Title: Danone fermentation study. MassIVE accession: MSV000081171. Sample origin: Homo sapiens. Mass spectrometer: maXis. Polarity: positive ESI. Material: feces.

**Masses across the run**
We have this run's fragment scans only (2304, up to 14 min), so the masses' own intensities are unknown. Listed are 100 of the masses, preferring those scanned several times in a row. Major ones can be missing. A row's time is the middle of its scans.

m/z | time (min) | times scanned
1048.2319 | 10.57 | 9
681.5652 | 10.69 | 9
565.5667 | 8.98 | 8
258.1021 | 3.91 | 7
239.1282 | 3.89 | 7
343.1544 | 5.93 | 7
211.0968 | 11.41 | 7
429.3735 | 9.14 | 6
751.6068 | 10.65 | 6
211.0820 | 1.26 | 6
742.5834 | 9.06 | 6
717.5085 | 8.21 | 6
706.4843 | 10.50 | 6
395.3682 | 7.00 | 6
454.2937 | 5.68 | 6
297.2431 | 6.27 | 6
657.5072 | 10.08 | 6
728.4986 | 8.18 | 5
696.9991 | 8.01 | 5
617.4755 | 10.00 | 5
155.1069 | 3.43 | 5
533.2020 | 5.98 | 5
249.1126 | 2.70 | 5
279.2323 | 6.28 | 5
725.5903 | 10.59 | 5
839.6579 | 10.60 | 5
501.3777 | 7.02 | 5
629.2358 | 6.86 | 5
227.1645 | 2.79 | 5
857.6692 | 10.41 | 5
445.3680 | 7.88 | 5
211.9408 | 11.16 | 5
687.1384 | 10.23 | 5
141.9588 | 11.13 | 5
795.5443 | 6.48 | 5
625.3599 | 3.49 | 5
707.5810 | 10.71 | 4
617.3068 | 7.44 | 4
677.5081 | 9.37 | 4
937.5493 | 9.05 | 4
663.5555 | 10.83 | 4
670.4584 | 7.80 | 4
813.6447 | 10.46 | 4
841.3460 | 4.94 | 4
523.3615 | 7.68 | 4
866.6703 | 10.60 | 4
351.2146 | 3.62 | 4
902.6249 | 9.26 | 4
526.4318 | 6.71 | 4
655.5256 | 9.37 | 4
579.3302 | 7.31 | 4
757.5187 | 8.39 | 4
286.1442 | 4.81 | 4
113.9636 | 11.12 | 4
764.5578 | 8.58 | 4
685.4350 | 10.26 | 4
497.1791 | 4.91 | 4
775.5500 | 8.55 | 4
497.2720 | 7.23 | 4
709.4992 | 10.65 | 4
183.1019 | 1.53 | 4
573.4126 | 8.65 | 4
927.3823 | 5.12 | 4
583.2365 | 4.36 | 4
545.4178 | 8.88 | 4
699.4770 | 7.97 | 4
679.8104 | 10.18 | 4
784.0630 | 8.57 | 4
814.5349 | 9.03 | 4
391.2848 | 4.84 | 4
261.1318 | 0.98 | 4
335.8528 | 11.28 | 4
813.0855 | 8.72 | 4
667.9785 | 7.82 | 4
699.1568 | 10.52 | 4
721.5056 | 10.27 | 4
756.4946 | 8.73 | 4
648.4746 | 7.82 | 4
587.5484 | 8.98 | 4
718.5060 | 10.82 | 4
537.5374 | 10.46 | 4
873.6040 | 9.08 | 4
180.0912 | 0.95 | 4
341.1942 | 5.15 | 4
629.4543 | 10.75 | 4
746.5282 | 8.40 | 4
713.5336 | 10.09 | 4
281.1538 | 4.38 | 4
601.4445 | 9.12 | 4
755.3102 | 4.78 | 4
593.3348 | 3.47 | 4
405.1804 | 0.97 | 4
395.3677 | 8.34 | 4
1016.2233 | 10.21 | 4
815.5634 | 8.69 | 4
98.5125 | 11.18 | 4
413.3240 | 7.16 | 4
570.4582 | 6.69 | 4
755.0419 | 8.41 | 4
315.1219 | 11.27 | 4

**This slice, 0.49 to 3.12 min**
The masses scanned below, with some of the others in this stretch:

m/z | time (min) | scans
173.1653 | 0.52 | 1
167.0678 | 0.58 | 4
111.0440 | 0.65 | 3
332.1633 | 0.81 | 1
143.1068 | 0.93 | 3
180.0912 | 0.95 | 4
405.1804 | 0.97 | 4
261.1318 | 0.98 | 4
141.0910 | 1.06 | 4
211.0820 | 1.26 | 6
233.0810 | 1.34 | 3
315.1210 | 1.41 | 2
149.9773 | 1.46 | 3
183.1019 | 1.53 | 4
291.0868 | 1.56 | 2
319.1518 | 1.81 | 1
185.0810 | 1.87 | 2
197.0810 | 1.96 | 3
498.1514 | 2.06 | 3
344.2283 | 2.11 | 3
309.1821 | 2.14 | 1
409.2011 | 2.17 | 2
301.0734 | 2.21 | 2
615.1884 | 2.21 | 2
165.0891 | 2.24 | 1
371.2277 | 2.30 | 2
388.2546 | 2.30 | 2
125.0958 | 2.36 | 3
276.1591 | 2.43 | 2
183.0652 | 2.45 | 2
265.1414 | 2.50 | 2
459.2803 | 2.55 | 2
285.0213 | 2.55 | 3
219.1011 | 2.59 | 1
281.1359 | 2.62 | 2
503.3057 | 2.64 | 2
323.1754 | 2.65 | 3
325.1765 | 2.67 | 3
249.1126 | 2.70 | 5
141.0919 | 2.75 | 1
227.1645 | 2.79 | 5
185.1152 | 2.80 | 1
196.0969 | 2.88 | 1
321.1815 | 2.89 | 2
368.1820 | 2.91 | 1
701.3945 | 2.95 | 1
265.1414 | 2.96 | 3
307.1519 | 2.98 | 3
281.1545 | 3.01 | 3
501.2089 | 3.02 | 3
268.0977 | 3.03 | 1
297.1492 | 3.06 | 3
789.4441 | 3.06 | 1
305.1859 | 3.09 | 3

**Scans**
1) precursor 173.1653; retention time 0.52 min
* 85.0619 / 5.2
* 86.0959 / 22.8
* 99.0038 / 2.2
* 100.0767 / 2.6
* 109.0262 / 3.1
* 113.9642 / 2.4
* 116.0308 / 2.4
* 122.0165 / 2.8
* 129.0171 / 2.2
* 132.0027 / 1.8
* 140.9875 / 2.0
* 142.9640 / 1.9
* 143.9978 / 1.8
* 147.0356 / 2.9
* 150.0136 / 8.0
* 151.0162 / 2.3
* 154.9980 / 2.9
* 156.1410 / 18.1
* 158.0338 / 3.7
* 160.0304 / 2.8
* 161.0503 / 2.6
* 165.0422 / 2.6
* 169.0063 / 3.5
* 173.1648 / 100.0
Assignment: Fragments: 100.0767 C5H10NO+, 86.0959 C5H12N+. Likely formula C9H20N2O ([M+H]+, ion C9H21N2O+).

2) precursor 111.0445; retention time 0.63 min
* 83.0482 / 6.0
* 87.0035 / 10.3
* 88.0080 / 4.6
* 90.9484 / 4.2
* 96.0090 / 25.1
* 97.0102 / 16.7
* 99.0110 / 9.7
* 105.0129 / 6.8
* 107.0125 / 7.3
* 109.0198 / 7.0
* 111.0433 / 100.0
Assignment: Best ion formula, uncertain: C6H7O2+. A better scan would help confirm this.

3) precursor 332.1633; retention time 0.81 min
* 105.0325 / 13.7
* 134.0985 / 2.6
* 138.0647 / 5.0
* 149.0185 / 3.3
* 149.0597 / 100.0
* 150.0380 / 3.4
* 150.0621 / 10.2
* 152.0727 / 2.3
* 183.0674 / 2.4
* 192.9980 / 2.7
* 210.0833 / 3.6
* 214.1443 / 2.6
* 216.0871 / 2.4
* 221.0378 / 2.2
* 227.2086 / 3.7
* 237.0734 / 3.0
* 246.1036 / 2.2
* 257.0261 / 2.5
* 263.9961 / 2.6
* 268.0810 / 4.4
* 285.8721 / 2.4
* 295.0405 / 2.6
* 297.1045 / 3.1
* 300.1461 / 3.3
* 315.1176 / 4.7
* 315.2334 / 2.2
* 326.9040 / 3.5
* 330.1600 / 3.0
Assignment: Best ion formula, uncertain: C16H27ClNO4+. This spectrum alone may not be enough to confirm it. (p = 0.53).
Ranked candidates for C16H23ClO4 [M+NH4]+:
- O=C(OCCOCCOCCCCCCl)c1ccccc1 (in silico), p=0.10
- none of these, p=0.90

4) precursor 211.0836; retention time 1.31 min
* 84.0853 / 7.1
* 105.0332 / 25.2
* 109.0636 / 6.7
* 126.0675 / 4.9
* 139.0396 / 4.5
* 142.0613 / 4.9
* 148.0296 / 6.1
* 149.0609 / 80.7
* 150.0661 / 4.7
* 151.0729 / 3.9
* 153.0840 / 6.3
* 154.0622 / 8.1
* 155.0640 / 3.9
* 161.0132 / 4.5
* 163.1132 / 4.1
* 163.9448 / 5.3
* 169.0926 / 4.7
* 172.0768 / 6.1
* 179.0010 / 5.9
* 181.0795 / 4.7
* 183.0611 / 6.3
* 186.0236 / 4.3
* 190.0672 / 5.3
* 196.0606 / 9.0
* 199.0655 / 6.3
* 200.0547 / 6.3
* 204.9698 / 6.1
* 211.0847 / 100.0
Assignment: By mass alone: 142.0613 C5H8N3O2+, 139.0396 C7H7O3+.

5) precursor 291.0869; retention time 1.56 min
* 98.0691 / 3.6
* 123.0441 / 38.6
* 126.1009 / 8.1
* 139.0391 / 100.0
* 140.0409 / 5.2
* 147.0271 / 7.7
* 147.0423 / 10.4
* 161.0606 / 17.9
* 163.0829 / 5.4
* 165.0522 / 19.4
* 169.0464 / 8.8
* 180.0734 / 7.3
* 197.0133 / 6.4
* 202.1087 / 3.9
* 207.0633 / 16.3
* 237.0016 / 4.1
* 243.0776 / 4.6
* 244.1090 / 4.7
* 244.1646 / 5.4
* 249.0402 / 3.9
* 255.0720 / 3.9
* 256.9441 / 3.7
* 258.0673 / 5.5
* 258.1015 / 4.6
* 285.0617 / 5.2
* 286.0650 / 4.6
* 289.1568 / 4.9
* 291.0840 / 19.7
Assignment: Tentatively epicatechin, Oc1cc(O)c2c(c1)OC(c1ccc(O)c(O)c1)C(O)C2 (C15H14O6, [M+H]+). A better scan would help confirm this. (p = 0.54).
Ranked candidates for C15H14O6 [M+H]+:
- epicatechin, Oc1cc(O)c2c(c1)OC(c1ccc(O)c(O)c1)C(O)C2, p=0.54
- 2-(2,3-dihydroxyphenyl)-3,4-dihydro-2H-chromene-3,5,7-triol, Oc1cc(O)c2c(c1)OC(c1cccc(O)c1O)C(O)C2, p=0.06
- 3`,4,4`,5,7-Pentahydroxyflavan, Oc1cc(O)c2c(c1)OC(c1ccc(O)c(O)c1)CC2O, p=0.04
- none of these, p=0.36

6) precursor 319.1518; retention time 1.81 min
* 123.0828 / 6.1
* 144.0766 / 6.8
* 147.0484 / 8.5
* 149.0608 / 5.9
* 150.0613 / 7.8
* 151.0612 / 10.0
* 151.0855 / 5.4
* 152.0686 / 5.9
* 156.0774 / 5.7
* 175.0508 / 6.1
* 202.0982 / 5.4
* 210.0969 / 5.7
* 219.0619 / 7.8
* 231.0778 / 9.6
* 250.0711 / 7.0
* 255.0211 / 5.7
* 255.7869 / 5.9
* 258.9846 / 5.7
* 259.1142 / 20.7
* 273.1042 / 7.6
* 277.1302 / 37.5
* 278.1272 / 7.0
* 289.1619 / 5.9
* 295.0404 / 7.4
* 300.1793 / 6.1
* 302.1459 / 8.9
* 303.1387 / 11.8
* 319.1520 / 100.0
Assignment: By mass alone: 144.0766 C5H10N3O2+.

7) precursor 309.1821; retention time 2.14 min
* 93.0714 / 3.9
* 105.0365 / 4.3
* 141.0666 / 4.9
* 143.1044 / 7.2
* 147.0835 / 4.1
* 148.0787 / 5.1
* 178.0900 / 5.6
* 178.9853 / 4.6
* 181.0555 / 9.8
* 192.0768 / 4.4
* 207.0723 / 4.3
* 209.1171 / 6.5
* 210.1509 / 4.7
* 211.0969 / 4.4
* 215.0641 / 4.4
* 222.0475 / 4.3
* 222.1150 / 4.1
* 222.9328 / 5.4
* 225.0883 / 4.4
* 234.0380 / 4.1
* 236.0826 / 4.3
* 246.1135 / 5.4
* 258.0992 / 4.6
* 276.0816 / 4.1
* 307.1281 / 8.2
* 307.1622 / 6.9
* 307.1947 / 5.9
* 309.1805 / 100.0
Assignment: Best ion formula, uncertain: C16H25N2O4+. A better scan would help confirm this.

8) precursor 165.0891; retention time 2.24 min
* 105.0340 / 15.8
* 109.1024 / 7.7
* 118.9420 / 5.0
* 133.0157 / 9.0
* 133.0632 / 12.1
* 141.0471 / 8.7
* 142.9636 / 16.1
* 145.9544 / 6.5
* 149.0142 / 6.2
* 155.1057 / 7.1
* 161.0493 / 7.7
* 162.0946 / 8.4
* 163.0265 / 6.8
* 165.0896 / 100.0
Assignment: Losses from the precursor: CH4O to 133.0632. Best ion formula, uncertain: C8H14NaO2+. A better scan would help confirm this.

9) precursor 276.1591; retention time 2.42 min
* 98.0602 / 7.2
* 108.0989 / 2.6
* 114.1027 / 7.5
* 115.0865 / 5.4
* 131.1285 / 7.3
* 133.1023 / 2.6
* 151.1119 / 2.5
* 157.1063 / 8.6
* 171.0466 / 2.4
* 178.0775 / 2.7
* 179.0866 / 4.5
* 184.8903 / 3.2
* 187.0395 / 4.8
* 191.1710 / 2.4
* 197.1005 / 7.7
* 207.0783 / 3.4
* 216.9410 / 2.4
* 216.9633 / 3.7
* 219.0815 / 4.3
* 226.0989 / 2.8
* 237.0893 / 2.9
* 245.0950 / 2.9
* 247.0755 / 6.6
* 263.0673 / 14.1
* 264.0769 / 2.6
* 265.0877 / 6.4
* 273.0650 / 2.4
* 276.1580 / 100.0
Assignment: By mass alone: 133.1023 C10H13+, 131.1285 C5H15N4+, 115.0865 C5H11N2O+, 114.1027 C5H12N3+.

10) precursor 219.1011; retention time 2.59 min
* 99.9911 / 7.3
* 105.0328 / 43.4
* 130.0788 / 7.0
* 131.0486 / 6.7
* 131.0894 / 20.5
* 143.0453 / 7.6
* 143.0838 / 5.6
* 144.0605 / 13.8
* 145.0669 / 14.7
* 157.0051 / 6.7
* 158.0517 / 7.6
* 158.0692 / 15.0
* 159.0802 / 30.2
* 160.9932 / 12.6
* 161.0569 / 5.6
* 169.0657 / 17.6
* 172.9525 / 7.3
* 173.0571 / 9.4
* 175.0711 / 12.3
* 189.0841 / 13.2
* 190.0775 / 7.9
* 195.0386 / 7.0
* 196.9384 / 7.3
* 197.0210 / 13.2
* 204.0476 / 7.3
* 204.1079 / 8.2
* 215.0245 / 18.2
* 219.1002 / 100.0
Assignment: Losses from the precursor: C2H4O2 to 159.0802.

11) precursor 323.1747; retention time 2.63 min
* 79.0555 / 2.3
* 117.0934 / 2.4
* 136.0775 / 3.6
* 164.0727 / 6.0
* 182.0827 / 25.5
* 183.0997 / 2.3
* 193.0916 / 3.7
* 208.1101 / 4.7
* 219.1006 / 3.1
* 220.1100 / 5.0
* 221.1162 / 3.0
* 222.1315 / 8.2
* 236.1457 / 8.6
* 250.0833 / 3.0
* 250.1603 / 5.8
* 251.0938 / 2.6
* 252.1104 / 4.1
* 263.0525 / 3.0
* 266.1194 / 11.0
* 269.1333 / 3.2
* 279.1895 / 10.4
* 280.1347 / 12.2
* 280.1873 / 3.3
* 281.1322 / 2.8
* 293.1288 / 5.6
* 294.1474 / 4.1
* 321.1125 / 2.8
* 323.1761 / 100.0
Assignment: The ion is C20H23N2O2+.

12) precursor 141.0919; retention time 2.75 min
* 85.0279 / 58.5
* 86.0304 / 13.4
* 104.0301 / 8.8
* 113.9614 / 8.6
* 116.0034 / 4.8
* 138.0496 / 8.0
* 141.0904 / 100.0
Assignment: Likely formula C8H12O2 ([M+H]+, ion C8H13O2+). (p = 0.78)

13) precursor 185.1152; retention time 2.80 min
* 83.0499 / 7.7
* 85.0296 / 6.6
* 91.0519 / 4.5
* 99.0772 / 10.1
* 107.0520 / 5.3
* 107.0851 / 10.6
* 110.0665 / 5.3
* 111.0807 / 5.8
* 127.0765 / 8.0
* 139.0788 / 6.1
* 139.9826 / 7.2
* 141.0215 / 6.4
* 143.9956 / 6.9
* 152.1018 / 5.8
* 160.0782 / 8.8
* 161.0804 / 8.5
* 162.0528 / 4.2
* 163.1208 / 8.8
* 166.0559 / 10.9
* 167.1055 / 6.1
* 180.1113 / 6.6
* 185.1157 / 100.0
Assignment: Losses from the precursor: H2O to 167.1055. Best ion formula, uncertain: C8H18NaO3+. A better scan would help confirm this.

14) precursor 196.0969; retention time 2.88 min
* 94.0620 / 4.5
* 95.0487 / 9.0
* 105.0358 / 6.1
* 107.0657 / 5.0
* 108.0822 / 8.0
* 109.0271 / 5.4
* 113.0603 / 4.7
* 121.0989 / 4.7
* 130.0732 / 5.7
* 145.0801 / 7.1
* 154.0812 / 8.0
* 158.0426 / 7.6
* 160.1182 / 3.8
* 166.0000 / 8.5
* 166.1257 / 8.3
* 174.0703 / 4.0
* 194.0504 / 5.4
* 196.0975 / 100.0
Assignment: Fragments: 113.0603 C6H9O2+, 95.0487 C6H7O+. Best ion formula, uncertain: C10H14NO3+.

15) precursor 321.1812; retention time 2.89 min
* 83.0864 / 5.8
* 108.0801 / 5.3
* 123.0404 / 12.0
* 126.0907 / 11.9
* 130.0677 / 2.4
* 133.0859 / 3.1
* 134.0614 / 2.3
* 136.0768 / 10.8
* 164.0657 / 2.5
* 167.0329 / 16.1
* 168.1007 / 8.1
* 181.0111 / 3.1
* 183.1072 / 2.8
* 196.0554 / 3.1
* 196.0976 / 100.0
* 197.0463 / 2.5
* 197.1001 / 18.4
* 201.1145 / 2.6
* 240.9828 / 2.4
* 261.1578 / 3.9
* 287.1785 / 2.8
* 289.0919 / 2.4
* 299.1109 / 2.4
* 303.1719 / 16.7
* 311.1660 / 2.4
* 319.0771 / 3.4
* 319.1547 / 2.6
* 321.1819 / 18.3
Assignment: Losses from the precursor: H2O to 303.1719. Best ion formula, uncertain: C17H25N2O4+. (p = 0.81)

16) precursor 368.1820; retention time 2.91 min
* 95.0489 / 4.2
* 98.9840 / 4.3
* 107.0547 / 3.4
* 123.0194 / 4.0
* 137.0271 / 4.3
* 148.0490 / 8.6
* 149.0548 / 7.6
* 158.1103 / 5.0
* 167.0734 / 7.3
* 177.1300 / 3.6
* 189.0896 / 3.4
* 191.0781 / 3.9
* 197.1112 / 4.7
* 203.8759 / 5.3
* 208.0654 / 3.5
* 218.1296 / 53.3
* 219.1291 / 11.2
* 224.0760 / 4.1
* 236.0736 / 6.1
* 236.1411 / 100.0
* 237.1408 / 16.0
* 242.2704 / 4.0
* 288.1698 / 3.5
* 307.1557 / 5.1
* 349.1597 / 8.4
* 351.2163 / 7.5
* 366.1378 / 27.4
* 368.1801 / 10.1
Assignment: Losses from the precursor: C5H8O4 to 236.1411. Likely formula C17H25N3O6 ([M+H]+, ion C17H26N3O6+). (p = 0.86). Class: Pyrimidine nucleosides.
Ranked candidates for C17H25N3O6 [M+H]+:
- CCCCCC(O)c1cnc2ccn(C3OC(CO)C(O)C3O)c(=O)n12 (in silico), p=0.15
- none of these, p=0.85

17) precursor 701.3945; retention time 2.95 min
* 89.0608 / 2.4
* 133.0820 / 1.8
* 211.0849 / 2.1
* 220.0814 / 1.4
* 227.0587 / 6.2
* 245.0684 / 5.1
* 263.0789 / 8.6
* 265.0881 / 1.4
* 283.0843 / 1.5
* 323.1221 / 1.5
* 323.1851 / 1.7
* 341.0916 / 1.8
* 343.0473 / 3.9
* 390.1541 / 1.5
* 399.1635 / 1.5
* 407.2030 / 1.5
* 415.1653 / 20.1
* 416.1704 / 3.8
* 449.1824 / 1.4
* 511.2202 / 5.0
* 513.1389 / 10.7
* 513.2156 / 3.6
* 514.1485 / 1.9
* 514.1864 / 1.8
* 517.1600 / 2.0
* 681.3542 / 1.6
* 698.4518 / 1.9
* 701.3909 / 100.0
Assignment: Best ion formula, uncertain: C30H62NaO16+. This ion alone may not settle the call.

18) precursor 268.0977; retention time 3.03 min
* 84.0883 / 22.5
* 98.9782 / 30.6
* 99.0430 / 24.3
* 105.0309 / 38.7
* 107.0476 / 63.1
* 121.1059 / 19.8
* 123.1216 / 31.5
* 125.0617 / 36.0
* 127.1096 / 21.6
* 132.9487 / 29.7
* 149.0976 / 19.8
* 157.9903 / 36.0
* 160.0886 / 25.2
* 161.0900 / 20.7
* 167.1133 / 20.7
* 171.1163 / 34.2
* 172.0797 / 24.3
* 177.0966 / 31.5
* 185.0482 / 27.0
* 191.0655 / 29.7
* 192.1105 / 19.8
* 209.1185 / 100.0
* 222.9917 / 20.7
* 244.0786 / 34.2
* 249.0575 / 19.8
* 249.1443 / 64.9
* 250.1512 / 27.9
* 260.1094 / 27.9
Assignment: Best ion formula, uncertain: C16H14NO3+. A better scan would help confirm this.

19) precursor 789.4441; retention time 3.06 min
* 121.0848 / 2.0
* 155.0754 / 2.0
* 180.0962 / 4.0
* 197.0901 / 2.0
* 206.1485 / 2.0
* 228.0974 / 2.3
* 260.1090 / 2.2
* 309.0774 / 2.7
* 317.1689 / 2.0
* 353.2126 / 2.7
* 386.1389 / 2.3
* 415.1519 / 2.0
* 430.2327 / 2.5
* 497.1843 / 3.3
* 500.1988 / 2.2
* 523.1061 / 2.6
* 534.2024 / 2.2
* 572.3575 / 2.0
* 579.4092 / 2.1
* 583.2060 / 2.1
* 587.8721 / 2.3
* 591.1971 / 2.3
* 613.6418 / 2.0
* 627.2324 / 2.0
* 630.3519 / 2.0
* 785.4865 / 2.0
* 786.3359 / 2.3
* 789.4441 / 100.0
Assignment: Best ion formula, uncertain: C34H70NaO18+. This ion alone may not settle the call.

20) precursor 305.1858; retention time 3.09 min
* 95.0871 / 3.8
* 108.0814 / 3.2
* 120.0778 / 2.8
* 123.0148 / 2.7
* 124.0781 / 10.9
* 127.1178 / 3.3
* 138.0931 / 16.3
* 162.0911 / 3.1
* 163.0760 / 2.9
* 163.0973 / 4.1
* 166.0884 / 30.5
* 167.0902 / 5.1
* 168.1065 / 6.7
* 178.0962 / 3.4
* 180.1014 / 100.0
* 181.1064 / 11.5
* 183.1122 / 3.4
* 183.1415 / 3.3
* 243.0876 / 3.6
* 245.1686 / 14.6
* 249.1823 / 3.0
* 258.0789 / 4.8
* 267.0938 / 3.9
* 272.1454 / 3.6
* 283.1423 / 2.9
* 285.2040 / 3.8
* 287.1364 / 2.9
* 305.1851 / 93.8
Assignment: Likely formula C17H24N2O3 ([M+H]+, ion C17H25N2O3+). A better scan would help confirm this. (p = 0.75)

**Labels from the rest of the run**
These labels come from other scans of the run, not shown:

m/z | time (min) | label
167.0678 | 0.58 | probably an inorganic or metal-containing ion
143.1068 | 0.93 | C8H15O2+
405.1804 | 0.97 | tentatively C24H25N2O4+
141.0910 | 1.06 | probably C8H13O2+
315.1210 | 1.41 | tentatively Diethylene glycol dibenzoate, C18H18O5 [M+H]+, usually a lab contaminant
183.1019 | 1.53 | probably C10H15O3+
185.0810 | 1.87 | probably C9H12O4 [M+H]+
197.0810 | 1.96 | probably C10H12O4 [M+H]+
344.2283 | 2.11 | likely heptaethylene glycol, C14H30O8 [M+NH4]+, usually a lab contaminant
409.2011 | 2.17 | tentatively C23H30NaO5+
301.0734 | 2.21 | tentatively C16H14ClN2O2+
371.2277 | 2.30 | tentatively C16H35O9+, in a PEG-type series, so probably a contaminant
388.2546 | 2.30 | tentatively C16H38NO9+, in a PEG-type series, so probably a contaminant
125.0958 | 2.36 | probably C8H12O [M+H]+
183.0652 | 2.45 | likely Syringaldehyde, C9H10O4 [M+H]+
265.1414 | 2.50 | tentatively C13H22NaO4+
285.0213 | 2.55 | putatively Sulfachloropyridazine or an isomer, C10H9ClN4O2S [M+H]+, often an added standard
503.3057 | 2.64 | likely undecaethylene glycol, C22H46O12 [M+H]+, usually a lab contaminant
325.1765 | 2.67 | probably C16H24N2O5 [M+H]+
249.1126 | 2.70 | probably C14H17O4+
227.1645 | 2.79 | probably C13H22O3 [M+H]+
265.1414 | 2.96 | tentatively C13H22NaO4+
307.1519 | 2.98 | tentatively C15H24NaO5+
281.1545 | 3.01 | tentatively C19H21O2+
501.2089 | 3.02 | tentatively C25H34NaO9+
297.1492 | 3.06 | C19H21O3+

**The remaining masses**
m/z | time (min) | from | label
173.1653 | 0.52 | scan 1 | probably C9H20N2O [M+H]+
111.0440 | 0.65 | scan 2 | tentatively C6H7O2+
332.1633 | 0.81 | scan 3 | tentatively C16H27ClNO4+
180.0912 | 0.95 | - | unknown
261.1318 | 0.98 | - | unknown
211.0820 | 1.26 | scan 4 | unknown
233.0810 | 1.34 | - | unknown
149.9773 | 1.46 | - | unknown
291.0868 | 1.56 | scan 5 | tentatively epicatechin, C15H14O6 [M+H]+
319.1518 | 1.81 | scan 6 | unknown
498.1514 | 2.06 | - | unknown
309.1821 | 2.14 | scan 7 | tentatively C16H25N2O4+
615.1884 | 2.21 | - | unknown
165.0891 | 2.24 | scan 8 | tentatively C8H14NaO2+
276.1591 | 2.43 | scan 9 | unknown
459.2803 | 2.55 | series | likely an ethoxylated polymer, in a series with steps of C2H4O
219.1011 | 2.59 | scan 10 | unknown
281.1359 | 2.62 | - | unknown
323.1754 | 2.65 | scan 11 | probably C20H23N2O2+
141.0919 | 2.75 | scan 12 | probably C8H12O2 [M+H]+
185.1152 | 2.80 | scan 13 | tentatively C8H18NaO3+
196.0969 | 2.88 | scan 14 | tentatively C10H14NO3+
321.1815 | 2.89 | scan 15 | tentatively C17H25N2O4+
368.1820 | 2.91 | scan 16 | probably C17H25N3O6 [M+H]+
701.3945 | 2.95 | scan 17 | tentatively C30H62NaO16+
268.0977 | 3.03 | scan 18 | tentatively C16H14NO3+
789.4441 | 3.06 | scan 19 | tentatively C34H70NaO18+
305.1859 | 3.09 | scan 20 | probably C17H24N2O3 [M+H]+